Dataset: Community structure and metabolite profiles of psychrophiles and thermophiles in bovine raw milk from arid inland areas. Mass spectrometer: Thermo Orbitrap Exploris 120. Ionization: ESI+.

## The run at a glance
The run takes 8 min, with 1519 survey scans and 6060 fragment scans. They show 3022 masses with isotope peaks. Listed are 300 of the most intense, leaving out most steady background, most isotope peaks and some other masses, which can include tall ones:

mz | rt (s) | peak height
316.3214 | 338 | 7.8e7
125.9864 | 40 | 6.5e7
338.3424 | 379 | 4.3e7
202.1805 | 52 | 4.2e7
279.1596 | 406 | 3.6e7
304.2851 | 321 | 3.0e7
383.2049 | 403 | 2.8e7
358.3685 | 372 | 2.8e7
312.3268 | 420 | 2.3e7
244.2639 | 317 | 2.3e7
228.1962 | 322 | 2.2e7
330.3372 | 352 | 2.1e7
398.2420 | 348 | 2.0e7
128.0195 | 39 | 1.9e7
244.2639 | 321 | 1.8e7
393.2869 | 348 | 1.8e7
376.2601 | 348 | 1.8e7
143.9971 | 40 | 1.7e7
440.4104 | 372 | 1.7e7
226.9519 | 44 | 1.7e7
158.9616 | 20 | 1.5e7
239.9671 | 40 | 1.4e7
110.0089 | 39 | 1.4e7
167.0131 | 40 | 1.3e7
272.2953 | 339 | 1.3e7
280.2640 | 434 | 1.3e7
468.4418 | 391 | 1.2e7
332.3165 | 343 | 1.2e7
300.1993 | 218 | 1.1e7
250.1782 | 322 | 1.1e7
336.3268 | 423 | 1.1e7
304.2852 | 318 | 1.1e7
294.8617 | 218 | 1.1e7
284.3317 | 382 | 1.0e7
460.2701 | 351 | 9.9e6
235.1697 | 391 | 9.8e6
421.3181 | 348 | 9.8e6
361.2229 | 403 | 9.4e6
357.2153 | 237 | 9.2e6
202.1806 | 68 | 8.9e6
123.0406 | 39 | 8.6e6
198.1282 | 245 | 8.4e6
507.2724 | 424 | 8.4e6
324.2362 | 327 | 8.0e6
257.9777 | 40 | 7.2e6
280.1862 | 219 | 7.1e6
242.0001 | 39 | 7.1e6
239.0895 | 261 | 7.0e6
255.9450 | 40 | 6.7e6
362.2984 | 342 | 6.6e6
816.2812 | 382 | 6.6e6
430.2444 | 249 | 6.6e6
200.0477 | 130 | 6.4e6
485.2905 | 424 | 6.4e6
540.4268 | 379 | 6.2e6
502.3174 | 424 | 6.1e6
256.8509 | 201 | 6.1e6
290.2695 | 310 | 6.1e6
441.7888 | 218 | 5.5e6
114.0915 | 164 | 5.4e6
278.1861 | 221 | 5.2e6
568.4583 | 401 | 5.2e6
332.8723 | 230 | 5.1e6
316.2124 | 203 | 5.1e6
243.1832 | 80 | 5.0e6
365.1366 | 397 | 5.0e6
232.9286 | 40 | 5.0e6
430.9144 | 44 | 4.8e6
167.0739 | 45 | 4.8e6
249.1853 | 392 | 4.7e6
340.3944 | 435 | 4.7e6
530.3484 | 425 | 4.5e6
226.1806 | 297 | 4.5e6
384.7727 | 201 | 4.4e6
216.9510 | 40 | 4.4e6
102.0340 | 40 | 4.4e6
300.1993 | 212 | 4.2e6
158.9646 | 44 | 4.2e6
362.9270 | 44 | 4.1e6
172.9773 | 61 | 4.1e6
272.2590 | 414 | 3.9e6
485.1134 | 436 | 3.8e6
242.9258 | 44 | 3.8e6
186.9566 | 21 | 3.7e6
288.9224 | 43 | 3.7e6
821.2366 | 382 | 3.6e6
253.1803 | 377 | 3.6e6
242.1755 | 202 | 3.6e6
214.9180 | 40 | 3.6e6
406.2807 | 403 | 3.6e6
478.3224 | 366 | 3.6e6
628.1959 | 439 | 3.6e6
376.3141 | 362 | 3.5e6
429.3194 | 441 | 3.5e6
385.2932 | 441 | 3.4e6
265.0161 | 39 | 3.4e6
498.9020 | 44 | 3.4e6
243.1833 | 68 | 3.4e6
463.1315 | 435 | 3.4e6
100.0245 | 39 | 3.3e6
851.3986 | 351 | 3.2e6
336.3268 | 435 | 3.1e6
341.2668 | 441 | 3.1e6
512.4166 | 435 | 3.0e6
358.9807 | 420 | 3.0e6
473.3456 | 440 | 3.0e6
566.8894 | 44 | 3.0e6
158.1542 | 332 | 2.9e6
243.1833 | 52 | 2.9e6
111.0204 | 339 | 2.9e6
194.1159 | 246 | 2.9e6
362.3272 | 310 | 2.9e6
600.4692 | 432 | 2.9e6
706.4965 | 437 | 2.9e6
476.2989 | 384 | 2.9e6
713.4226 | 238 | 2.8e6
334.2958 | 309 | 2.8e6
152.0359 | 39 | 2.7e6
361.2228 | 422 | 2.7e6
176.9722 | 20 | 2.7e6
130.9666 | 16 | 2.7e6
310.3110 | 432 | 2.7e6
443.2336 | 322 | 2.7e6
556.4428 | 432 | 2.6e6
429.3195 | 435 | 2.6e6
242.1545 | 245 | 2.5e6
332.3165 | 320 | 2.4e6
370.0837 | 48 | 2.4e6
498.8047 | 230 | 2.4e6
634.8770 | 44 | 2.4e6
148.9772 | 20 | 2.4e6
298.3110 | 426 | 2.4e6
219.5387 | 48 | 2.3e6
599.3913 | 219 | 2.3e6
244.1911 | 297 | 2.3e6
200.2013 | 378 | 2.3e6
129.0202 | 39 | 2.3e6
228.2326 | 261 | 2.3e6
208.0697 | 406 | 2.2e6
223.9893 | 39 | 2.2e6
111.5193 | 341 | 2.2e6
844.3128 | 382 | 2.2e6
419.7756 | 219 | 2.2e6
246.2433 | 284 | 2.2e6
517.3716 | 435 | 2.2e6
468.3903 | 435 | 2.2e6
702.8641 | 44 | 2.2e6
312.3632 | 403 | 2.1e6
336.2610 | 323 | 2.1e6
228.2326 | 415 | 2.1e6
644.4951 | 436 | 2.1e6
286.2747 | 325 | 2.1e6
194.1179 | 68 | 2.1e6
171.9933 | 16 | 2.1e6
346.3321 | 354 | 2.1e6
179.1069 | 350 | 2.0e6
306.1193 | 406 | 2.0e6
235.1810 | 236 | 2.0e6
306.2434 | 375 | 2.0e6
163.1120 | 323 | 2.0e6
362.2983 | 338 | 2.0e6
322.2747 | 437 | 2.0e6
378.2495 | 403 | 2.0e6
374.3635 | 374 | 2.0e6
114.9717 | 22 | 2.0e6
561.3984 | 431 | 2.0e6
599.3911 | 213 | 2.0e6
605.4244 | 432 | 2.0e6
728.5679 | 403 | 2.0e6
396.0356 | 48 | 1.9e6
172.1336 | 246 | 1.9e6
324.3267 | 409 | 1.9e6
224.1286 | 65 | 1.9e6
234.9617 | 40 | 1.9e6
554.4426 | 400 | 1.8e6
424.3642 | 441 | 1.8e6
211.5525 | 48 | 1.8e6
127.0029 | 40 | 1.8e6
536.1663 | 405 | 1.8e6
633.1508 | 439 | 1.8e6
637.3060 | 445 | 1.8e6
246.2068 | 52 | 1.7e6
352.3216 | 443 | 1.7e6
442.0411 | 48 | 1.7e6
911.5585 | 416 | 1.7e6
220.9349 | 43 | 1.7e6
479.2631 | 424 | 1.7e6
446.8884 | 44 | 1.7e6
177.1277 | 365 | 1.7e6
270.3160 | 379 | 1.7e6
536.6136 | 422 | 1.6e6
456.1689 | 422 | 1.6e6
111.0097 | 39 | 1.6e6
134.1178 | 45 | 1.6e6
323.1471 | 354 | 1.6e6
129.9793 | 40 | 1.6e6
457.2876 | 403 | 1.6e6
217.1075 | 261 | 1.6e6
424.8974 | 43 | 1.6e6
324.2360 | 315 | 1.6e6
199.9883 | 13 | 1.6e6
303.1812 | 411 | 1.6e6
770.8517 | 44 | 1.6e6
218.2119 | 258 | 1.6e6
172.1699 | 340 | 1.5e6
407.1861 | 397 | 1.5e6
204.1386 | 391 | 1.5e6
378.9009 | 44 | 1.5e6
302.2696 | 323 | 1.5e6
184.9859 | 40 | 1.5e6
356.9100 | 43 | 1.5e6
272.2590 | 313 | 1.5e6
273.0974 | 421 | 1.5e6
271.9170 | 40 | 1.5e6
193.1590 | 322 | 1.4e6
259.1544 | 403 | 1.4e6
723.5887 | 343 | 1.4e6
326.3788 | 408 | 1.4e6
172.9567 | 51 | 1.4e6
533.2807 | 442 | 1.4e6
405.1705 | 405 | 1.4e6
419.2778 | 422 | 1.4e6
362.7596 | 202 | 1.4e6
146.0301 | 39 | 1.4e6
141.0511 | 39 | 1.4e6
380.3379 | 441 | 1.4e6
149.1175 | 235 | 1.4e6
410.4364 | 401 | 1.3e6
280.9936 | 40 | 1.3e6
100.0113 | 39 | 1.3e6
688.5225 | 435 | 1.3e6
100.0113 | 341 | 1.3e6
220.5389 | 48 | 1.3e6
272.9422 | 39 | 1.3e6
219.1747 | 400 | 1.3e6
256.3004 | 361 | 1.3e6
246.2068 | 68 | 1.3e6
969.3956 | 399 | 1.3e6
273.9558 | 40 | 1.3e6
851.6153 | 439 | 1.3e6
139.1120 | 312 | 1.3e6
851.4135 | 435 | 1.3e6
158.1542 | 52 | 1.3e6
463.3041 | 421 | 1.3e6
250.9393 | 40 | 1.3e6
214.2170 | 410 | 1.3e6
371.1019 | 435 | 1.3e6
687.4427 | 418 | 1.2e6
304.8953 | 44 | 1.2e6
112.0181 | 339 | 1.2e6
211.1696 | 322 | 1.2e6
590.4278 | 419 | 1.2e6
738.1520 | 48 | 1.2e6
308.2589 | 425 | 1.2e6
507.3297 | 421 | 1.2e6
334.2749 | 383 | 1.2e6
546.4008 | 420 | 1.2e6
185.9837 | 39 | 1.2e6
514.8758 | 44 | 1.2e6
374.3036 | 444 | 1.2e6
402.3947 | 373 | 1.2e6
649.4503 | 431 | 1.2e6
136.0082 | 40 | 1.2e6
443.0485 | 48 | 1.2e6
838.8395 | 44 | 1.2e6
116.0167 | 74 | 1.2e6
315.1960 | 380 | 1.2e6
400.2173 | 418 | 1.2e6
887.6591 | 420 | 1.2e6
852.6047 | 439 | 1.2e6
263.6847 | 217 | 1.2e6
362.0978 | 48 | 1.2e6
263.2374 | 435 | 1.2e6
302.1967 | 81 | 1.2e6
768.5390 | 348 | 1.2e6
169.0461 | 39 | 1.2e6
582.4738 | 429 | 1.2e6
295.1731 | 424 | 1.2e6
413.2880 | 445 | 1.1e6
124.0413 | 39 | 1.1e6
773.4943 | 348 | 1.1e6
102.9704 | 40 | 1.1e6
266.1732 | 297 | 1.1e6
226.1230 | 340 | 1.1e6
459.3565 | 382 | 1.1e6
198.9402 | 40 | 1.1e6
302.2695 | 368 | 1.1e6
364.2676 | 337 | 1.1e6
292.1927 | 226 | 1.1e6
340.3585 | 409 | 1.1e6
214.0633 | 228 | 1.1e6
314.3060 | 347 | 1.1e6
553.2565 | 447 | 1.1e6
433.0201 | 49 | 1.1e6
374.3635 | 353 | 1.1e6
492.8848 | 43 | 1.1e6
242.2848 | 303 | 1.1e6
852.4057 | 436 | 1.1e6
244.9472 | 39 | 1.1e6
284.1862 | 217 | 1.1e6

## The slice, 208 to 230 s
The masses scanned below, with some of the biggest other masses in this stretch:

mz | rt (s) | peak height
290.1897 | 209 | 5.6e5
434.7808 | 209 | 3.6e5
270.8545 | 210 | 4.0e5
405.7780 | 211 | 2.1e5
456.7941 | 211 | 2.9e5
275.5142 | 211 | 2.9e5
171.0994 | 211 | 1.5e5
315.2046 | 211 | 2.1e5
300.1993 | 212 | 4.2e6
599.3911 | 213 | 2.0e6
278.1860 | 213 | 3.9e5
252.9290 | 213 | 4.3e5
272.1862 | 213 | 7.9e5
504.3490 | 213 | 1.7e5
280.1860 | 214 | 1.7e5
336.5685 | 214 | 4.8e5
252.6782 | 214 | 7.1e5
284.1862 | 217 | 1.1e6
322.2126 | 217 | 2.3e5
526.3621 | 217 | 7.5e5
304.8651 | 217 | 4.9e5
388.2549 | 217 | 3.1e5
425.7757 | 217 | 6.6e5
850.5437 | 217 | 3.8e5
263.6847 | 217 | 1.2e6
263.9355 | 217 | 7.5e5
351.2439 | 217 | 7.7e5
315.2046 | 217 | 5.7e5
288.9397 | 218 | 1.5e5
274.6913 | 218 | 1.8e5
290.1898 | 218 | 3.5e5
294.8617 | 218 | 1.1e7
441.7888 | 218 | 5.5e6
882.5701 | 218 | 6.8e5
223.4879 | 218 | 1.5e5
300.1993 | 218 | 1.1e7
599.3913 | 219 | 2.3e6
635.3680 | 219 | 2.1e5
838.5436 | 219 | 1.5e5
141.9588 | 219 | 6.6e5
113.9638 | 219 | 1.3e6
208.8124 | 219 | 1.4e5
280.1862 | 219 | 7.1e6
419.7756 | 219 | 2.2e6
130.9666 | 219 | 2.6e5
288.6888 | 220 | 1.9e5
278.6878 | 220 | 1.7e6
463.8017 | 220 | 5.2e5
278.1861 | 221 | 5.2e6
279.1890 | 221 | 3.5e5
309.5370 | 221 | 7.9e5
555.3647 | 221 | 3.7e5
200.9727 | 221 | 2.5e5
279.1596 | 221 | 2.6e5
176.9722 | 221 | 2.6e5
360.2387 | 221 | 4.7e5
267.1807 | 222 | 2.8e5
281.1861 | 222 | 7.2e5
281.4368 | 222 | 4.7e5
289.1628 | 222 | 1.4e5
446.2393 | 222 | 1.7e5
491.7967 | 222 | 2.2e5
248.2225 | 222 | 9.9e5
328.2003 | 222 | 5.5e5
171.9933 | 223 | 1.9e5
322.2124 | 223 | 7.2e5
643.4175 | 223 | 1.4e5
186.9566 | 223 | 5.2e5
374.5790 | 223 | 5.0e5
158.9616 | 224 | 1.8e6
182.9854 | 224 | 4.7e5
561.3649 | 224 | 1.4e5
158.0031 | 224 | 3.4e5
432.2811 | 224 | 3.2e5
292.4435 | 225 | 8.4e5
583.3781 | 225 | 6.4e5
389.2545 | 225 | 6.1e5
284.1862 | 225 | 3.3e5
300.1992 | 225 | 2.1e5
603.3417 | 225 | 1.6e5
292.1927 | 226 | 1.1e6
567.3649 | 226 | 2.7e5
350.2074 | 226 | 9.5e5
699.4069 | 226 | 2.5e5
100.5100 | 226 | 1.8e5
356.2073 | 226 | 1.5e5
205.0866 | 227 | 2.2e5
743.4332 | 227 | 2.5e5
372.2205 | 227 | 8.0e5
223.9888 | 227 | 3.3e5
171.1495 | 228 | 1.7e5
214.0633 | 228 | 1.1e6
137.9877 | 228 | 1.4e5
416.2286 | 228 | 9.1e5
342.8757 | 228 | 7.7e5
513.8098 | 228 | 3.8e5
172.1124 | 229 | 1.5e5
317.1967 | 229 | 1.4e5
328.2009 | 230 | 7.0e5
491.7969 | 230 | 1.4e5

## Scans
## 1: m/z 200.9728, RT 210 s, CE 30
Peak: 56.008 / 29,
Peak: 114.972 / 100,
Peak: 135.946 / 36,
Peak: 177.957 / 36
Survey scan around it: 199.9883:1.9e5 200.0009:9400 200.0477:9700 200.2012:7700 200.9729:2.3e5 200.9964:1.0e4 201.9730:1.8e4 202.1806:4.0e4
Reads as inorganic or metal-containing ion. Estimated probability 0.65.

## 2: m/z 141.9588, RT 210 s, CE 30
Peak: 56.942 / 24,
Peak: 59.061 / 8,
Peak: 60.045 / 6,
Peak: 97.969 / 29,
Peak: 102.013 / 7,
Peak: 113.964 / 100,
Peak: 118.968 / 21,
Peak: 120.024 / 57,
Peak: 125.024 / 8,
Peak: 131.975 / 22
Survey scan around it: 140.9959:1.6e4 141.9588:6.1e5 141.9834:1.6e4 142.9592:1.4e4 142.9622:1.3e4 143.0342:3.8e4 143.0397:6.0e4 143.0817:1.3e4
Reads as inorganic or metal-containing ion. Estimated probability 0.80.

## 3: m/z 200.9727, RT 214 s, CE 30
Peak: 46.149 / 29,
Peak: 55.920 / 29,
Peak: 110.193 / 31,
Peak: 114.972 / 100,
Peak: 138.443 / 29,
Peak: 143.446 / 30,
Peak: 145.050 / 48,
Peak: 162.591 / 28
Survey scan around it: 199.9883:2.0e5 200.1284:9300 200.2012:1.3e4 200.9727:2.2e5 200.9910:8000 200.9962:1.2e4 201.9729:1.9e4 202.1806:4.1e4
Reads as inorganic or metal-containing ion. This scan alone may not settle the call. Estimated probability 0.78.

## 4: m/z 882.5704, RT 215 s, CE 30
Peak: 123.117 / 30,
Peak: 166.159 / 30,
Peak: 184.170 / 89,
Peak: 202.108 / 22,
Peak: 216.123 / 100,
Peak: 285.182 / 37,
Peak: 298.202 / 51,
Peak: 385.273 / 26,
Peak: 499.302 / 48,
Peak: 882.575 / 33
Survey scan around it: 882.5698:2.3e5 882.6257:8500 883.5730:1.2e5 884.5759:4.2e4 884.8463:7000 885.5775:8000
Small ions: 166.159 C11H20N+, 123.117 C9H15+.

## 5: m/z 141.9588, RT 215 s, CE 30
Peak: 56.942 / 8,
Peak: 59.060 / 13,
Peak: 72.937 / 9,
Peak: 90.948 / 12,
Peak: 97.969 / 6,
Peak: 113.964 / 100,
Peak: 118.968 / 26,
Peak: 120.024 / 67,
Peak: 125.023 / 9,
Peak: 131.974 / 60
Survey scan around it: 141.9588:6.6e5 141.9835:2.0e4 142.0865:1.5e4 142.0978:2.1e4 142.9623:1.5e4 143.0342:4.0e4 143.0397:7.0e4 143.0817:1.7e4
Reads as inorganic or metal-containing ion. Estimated probability 0.80.

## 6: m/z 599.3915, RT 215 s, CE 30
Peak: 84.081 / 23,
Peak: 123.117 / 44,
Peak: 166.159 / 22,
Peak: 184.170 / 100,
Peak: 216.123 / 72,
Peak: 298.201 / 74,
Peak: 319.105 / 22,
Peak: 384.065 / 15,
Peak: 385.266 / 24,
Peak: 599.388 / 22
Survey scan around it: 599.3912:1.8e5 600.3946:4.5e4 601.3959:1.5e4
Small ions: 166.159 C11H20N+, 123.117 C9H15+, 84.081 C5H10N+. Commonly read as 84.081 (lysine or pipecolate immonium), though other structures fit.

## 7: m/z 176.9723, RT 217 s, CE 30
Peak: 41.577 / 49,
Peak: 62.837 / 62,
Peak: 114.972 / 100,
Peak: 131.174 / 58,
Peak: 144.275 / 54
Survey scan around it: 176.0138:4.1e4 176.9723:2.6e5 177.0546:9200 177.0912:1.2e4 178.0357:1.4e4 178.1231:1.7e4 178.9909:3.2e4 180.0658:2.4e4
Reads as inorganic or metal-containing ion. This scan alone may not settle the call. Estimated probability 0.78.

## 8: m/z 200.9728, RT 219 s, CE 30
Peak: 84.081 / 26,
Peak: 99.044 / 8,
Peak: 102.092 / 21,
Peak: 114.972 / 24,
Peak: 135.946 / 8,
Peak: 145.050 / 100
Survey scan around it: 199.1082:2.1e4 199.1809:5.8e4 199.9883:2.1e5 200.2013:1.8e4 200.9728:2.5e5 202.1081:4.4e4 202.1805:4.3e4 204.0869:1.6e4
Reads as inorganic or metal-containing ion. This scan alone may not settle the call. Estimated probability 0.78.

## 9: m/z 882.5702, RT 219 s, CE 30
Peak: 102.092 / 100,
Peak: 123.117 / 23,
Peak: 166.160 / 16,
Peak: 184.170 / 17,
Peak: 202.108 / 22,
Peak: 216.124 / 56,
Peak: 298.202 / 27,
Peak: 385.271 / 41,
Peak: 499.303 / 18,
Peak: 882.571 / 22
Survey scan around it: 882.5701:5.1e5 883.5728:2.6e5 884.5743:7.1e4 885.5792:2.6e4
Small ions: 166.160 C11H20N+, 123.117 C9H15+, 102.092 C5H12NO+.

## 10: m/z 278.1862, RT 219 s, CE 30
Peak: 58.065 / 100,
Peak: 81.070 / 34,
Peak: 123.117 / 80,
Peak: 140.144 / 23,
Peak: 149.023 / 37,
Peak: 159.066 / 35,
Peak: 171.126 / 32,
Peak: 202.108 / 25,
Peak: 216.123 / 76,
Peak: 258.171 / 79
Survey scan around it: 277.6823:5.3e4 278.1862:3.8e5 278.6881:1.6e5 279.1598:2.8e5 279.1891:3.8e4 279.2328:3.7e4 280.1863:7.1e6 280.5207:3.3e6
Reads as multiply charged ion. Another ion of the same compound would help confirm this. Estimated probability 0.90.

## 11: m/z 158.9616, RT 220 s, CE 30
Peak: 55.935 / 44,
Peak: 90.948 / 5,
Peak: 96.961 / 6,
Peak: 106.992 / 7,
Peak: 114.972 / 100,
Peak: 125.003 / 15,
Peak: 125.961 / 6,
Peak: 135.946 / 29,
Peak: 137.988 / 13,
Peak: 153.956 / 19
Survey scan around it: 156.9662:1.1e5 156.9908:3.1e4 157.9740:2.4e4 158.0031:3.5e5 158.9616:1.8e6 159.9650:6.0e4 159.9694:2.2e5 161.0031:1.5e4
Reads as salt cluster ion. Estimated probability 0.80.

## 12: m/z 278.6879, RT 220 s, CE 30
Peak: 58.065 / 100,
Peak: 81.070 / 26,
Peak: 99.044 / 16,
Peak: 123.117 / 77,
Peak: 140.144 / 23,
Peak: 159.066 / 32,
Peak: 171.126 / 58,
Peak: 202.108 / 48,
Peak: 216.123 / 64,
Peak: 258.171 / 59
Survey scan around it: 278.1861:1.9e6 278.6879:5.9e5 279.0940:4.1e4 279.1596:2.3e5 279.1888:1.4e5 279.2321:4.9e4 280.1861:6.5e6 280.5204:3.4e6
Small ions: 58.065 C3H8N+. The spectrum may be mixed.

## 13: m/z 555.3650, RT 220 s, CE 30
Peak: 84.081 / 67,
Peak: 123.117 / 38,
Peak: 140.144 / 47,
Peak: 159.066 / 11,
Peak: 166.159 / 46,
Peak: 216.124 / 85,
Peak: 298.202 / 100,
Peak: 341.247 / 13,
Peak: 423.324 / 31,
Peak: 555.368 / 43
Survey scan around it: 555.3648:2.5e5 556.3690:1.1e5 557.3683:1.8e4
Ion C29H51N2O8+, likely [M+H]+ of C29H50N2O8; structure open. Estimated probability 0.87.
Fragment ions: 555.368 C29H51N2O8+ (precursor); 423.324 C24H43N2O4+; 298.202 C16H28NO4+; 216.124 C10H18NO4+; 166.159 C11H20N+; 159.066 C7H11O4+; 140.144 C9H18N+; 123.117 C9H15+; 84.081 C5H10N+

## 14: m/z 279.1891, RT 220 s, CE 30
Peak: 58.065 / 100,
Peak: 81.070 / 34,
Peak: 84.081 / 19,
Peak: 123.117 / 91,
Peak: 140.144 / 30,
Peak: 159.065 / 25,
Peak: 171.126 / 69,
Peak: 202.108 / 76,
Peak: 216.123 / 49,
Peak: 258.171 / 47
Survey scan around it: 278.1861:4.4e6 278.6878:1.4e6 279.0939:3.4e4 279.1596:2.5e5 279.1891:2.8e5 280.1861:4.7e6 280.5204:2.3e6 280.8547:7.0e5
Small ions: 140.144 C9H18N+, 123.117 C9H15+, 84.081 C5H10N+, 81.070 C6H9+, 58.065 C3H8N+. Commonly read as 84.081 (lysine or pipecolate immonium), though other structures fit. The spectrum may be mixed.

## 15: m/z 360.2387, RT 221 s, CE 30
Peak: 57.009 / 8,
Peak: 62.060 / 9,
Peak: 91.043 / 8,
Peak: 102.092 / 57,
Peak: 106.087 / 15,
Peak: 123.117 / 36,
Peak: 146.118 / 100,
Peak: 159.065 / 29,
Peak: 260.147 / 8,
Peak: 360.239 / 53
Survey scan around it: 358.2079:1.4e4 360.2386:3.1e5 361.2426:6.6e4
Ion C18H34NO6+, likely [M+H]+ of C18H33NO6; structure open. Estimated probability 0.96.
Fragment ions: 360.239 C18H34NO6+ (precursor); 159.065 C7H11O4+; 146.118 C7H16NO2+; 123.117 C9H15+; 106.087 C4H12NO2+; 102.092 C5H12NO+; 62.060 C2H8NO+
Ranked candidates for C18H33NO6 [M+H]+: COC(=O)CCC(=O)OC1CC(C)(C)N(OCC(C)(C)O)C(C)(C)C1, p=0.04; CC(C)(O)CON1C(C)(C)CC(OC(=O)CCCC(=O)O)CC1(C)C, p=0.03; CC1(C)CC(O)CC(C)(C)N1CCOCCOC(=O)CCCC(=O)O (in silico), p=0.03; none of these, p=0.90

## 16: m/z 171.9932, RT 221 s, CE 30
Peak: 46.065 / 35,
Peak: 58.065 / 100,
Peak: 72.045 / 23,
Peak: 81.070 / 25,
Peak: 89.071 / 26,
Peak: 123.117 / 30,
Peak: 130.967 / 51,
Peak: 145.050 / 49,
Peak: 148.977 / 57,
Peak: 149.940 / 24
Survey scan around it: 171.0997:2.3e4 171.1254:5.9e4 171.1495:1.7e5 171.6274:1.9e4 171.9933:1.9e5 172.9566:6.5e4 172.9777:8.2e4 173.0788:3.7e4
Reads as inorganic or metal-containing ion. Estimated probability 0.80.

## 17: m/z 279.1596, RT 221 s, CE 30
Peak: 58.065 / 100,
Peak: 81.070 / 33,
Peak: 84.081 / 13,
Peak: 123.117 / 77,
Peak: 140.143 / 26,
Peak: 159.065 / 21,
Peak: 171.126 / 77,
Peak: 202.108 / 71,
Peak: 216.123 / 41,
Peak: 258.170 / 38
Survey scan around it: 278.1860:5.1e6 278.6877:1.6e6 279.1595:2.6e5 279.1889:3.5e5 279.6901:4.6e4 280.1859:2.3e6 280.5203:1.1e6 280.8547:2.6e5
Small ions: 159.065 C7H11O4+, 140.143 C9H18N+, 123.117 C9H15+, 84.081 C5H10N+, 81.070 C6H9+, 58.065 C3H8N+. The spectrum may be mixed.

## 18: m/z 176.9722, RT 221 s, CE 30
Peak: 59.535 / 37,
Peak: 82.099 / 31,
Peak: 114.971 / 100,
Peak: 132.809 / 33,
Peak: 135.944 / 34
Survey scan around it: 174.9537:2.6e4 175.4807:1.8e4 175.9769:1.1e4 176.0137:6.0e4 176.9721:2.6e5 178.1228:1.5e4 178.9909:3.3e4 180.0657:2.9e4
Reads as inorganic or metal-containing ion. This scan alone may not settle the call. Estimated probability 0.78.

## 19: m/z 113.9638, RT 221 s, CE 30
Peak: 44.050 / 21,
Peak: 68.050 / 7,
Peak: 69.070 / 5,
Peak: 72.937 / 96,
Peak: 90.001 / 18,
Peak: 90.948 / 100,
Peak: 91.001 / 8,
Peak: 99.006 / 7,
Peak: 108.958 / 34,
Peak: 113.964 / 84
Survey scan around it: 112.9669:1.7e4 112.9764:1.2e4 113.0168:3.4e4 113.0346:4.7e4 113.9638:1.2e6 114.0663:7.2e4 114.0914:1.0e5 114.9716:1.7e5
Reads as iron adduct ion (FeC2H4NO+). Estimated probability 0.97.

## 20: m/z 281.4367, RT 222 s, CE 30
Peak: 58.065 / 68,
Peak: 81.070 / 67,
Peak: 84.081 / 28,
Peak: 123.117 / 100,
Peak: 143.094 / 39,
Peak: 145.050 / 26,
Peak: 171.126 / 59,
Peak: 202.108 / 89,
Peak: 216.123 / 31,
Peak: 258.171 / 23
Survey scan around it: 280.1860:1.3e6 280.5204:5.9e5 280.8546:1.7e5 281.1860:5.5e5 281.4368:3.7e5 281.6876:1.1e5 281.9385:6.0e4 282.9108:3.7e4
Small ions: 81.070 C6H9+, 58.065 C3H8N+. The spectrum may be mixed.

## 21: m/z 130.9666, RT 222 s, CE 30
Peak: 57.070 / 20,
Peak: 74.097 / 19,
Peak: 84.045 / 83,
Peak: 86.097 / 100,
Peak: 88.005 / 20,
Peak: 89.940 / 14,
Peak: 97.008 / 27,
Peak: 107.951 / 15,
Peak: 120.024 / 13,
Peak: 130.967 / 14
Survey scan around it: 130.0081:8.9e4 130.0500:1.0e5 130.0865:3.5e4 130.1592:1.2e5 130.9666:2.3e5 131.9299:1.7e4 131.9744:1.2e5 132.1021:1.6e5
No confident match or formula.

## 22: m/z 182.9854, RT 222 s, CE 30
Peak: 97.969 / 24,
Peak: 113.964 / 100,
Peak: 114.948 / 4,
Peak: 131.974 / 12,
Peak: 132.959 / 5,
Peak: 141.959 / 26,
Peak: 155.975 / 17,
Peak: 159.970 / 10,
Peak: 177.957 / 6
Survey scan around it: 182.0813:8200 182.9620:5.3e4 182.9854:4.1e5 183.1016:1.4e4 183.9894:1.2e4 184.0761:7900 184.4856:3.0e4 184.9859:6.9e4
Reads as inorganic or metal-containing ion. Estimated probability 0.80.

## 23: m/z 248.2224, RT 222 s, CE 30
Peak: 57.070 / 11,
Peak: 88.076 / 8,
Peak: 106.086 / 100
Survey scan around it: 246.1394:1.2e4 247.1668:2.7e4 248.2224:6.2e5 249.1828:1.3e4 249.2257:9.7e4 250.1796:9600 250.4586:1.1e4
Composition C13H30NO3+; not identified further. Estimated probability 0.99. Likely class: Organonitrogen compounds.
Fragment ions: 106.086 C4H12NO2+; 88.076 C4H10NO+; 57.070 C4H9+

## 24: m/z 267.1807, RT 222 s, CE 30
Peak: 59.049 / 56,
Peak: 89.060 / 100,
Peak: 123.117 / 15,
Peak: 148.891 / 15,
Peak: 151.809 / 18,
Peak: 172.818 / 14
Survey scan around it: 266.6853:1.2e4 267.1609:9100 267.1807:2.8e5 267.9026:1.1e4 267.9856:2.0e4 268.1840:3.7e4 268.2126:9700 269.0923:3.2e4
Ion C12H27O6+, likely [M+H]+ of C12H26O6; structure open. Estimated probability 0.96.
Fragment ions: 123.117 C9H15+; 89.060 C4H9O2+; 59.049 C3H7O+

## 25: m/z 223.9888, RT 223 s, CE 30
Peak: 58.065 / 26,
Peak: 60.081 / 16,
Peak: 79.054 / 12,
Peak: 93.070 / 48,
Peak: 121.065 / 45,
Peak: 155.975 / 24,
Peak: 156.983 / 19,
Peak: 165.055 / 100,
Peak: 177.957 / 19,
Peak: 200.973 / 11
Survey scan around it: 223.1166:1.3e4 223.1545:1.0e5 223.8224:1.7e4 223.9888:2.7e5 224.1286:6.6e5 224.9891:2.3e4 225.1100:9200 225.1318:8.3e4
Not annotated. The spectrum may be mixed.

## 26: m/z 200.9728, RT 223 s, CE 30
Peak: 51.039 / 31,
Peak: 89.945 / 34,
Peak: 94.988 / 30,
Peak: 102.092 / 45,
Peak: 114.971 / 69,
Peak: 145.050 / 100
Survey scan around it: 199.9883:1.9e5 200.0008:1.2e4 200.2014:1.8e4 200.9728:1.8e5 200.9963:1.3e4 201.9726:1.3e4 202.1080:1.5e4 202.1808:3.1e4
Reads as inorganic or metal-containing ion. This scan alone may not settle the call. Estimated probability 0.78.

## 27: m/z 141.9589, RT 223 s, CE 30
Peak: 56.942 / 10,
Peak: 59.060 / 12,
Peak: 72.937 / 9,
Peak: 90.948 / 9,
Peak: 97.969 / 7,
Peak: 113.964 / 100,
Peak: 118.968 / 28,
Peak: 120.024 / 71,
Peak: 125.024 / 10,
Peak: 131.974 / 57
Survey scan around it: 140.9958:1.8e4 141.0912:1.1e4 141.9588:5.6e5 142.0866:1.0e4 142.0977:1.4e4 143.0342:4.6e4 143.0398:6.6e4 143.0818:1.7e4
Reads as inorganic or metal-containing ion. Estimated probability 0.80.

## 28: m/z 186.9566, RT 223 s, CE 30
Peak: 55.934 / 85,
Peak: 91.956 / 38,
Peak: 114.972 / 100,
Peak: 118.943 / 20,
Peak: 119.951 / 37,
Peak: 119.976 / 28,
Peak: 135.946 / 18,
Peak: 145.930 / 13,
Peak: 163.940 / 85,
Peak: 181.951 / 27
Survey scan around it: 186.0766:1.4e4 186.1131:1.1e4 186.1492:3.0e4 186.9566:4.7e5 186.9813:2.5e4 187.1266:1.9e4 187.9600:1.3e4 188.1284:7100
Reads as inorganic or metal-containing ion. Estimated probability 0.80.

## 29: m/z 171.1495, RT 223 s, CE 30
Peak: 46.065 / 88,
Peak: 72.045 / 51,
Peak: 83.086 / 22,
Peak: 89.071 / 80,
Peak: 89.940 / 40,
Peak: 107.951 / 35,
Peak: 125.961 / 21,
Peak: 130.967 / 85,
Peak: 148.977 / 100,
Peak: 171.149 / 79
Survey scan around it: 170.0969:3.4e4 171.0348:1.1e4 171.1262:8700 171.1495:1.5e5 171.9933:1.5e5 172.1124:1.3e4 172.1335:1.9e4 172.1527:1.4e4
Ion formula probably C9H19N2O+.

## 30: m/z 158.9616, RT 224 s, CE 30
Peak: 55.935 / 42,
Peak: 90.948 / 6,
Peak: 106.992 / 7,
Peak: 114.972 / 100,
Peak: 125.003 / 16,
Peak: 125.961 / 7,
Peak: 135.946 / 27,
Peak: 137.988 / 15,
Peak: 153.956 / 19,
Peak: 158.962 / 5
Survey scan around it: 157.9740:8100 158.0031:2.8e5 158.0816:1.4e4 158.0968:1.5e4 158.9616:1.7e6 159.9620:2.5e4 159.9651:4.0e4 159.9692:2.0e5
Reads as salt cluster ion. Estimated probability 0.80.

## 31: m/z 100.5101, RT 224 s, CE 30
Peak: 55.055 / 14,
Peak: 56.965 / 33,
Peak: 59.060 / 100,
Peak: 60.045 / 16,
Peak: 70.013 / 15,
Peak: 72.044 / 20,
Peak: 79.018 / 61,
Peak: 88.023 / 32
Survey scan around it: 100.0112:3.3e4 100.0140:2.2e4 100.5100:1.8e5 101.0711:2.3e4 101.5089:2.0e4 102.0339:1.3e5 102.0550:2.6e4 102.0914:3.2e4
No annotation.

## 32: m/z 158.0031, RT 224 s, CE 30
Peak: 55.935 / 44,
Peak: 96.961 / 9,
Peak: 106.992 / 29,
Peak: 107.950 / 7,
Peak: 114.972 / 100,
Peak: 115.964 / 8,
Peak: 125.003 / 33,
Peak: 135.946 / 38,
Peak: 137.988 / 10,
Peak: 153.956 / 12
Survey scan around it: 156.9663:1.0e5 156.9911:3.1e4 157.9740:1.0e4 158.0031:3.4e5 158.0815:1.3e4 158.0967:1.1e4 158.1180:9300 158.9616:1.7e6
Reads as inorganic or metal-containing ion. Estimated probability 0.80.

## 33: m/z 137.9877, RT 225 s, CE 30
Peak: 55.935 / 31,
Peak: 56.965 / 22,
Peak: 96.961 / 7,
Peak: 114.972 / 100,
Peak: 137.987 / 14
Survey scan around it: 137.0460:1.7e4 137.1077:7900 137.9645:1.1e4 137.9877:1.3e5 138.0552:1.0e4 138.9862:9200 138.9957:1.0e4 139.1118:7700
Reads as inorganic or metal-containing ion. Estimated probability 0.80.

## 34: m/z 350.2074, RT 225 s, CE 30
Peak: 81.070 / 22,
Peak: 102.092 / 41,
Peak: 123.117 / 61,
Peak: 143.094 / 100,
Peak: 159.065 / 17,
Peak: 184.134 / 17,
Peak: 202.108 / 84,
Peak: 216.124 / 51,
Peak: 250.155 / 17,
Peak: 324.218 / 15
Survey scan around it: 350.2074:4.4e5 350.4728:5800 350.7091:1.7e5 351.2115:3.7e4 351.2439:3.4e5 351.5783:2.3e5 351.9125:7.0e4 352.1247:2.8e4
Reads as multiply charged ion. Another ion of the same compound would help confirm this. Estimated probability 0.90.

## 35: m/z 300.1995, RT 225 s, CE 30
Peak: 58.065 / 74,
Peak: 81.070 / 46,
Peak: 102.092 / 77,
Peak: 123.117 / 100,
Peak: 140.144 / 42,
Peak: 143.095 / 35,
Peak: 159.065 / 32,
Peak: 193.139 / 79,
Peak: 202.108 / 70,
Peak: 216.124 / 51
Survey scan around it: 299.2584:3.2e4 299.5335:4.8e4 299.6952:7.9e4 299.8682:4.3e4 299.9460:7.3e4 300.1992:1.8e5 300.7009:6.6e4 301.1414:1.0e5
Small ions: 140.144 C9H18N+, 123.117 C9H15+, 102.092 C5H12NO+, 81.070 C6H9+, 58.065 C3H8N+. The spectrum may be mixed.

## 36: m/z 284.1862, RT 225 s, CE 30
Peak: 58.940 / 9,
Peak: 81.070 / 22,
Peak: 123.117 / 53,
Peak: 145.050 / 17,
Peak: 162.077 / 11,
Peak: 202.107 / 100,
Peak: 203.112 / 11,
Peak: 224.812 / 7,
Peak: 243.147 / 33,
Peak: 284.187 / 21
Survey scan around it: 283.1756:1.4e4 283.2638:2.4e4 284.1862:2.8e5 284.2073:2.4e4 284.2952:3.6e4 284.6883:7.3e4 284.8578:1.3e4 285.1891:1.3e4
Ion formula probably C15H26NO4+. Estimated probability 0.68.
Fragment ions: 284.187 C15H26NO4+ (precursor); 202.107 C9H16NO4+; 162.077 C6H12NO4+; 145.050 C6H9O4+; 123.117 C9H15+; 81.070 C6H9+

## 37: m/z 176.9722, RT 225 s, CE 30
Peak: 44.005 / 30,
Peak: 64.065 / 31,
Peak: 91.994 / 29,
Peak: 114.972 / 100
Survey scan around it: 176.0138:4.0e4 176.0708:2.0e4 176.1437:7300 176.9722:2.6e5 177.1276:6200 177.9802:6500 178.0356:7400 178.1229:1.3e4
Reads as inorganic or metal-containing ion. This scan alone may not settle the call. Estimated probability 0.78.

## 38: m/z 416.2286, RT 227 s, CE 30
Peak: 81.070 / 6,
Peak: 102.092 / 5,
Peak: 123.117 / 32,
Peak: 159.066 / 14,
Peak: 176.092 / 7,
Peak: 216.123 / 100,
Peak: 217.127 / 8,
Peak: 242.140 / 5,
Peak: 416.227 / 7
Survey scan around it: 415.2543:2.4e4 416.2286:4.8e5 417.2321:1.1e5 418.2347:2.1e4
Ion formula probably C20H34NO8+. Estimated probability 0.81.
Fragment ions: 416.227 C20H34NO8+ (precursor); 242.140 C12H20NO4+; 216.123 C10H18NO4+; 176.092 C7H14NO4+; 159.066 C7H11O4+; 123.117 C9H15+; 102.092 C5H12NO+; 81.070 C6H9+

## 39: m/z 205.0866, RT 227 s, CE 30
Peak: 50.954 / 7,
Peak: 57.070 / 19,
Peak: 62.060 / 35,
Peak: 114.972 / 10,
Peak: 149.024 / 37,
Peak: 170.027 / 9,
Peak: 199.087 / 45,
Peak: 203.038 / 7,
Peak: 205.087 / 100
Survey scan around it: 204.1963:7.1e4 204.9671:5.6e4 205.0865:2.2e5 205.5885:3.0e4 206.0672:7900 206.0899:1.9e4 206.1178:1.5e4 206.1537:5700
Composition C12H13O3+; not identified further. This scan alone may not settle the call.

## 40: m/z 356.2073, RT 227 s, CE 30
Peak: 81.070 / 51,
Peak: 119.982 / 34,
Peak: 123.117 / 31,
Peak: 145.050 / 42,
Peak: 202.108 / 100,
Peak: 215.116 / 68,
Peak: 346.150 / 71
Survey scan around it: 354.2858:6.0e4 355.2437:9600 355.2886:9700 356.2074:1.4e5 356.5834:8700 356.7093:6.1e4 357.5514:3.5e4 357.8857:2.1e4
Ion formula probably C18H30NO6+. Estimated probability 0.86.
Fragment ions: 202.108 C9H16NO4+; 145.050 C6H9O4+; 123.117 C9H15+; 81.070 C6H9+

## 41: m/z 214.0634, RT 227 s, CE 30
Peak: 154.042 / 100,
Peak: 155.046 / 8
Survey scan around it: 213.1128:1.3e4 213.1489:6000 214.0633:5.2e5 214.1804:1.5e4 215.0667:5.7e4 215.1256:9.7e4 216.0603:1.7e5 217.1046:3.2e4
Ion C10H13ClNO2+, likely [M+H]+ of C10H12ClNO2; structure open. Estimated probability 1.00.
Fragment ions: 154.042 C8H9ClN+

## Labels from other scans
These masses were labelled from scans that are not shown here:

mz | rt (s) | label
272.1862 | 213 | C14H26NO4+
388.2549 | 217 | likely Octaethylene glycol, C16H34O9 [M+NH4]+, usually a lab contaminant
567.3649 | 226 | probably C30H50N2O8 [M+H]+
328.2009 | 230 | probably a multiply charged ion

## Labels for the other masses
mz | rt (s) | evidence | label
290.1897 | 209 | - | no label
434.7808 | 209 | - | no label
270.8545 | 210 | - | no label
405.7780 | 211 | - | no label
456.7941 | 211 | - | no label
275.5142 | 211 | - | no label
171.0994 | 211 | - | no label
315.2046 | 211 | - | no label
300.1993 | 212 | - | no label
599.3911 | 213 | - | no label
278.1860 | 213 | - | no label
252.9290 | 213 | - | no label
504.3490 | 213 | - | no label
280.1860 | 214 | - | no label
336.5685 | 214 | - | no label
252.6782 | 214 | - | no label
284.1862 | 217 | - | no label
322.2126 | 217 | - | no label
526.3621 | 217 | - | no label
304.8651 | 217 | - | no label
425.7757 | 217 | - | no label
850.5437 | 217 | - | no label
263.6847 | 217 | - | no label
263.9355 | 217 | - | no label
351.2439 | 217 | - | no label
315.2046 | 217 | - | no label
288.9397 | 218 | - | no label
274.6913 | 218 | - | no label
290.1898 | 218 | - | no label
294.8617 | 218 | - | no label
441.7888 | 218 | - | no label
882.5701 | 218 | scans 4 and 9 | no label
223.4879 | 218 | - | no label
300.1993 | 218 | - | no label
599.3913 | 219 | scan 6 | no label
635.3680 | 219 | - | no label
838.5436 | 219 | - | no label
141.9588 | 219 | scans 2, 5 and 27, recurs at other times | probably an inorganic or metal-containing ion (perhaps background, or a peak's tail)
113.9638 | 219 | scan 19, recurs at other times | probably an iron adduct ion (perhaps background, or a peak's tail)
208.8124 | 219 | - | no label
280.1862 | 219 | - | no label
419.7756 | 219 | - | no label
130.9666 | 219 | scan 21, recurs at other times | no label (perhaps background, or a peak's tail)
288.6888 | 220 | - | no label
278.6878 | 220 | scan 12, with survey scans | probably an isotope peak of 278.1861
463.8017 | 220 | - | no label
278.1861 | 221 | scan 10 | probably a multiply charged ion
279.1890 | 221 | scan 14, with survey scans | probably an isotope peak of 278.1861
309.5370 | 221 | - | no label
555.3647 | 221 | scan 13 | probably C29H50N2O8 [M+H]+
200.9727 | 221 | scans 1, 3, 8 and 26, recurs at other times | probably an inorganic or metal-containing ion (perhaps background, or a peak's tail)
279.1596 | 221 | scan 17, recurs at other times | no label (perhaps background, or a peak's tail)
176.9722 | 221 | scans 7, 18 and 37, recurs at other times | probably an inorganic or metal-containing ion (perhaps background, or a peak's tail)
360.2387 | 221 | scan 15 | probably C18H33NO6 [M+H]+
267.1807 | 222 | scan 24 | probably C12H26O6 [M+H]+
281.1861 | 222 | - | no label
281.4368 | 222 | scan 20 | no label
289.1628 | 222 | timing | probably [M+Na]+ of the molecule that gives 267.1807 (C12H26O6)
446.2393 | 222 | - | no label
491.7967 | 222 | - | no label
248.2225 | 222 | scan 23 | C13H30NO3+
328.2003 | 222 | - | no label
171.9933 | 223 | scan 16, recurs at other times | probably an inorganic or metal-containing ion (perhaps background, or a peak's tail)
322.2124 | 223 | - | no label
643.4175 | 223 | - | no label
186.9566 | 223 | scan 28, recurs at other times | probably an inorganic or metal-containing ion (perhaps background, or a peak's tail)
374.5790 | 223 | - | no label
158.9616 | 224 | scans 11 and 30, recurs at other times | probably a salt cluster ion (perhaps background, or a peak's tail)
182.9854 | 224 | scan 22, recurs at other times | probably an inorganic or metal-containing ion (perhaps background, or a peak's tail)
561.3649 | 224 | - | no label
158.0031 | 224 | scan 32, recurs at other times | probably an inorganic or metal-containing ion (perhaps background, or a peak's tail)
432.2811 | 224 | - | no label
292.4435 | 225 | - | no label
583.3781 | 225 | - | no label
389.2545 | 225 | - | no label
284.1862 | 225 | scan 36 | tentatively C15H26NO4+
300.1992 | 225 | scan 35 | no label
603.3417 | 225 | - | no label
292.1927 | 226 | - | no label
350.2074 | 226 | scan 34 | probably a multiply charged ion
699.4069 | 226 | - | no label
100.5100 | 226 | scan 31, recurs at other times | no label (perhaps background, or a peak's tail)
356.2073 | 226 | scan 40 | tentatively C18H30NO6+
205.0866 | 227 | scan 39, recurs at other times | probably C12H13O3+ (perhaps background, or a peak's tail)
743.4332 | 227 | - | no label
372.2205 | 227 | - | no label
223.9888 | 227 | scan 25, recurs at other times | no label (perhaps background, or a peak's tail)
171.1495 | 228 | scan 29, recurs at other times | tentatively C9H19N2O+ (perhaps background, or a peak's tail)
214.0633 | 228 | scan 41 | probably C10H12ClNO2 [M+H]+
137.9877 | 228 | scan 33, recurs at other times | probably an inorganic or metal-containing ion (perhaps background, or a peak's tail)
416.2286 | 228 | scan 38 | tentatively C20H34NO8+
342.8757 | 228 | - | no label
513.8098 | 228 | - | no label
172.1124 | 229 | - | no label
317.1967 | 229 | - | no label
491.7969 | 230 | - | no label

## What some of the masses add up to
- At 222 s, 2 masses probably come from one molecule, C12H26O6: 267.1807 [M+H]+ and 289.1628 [M+Na]+.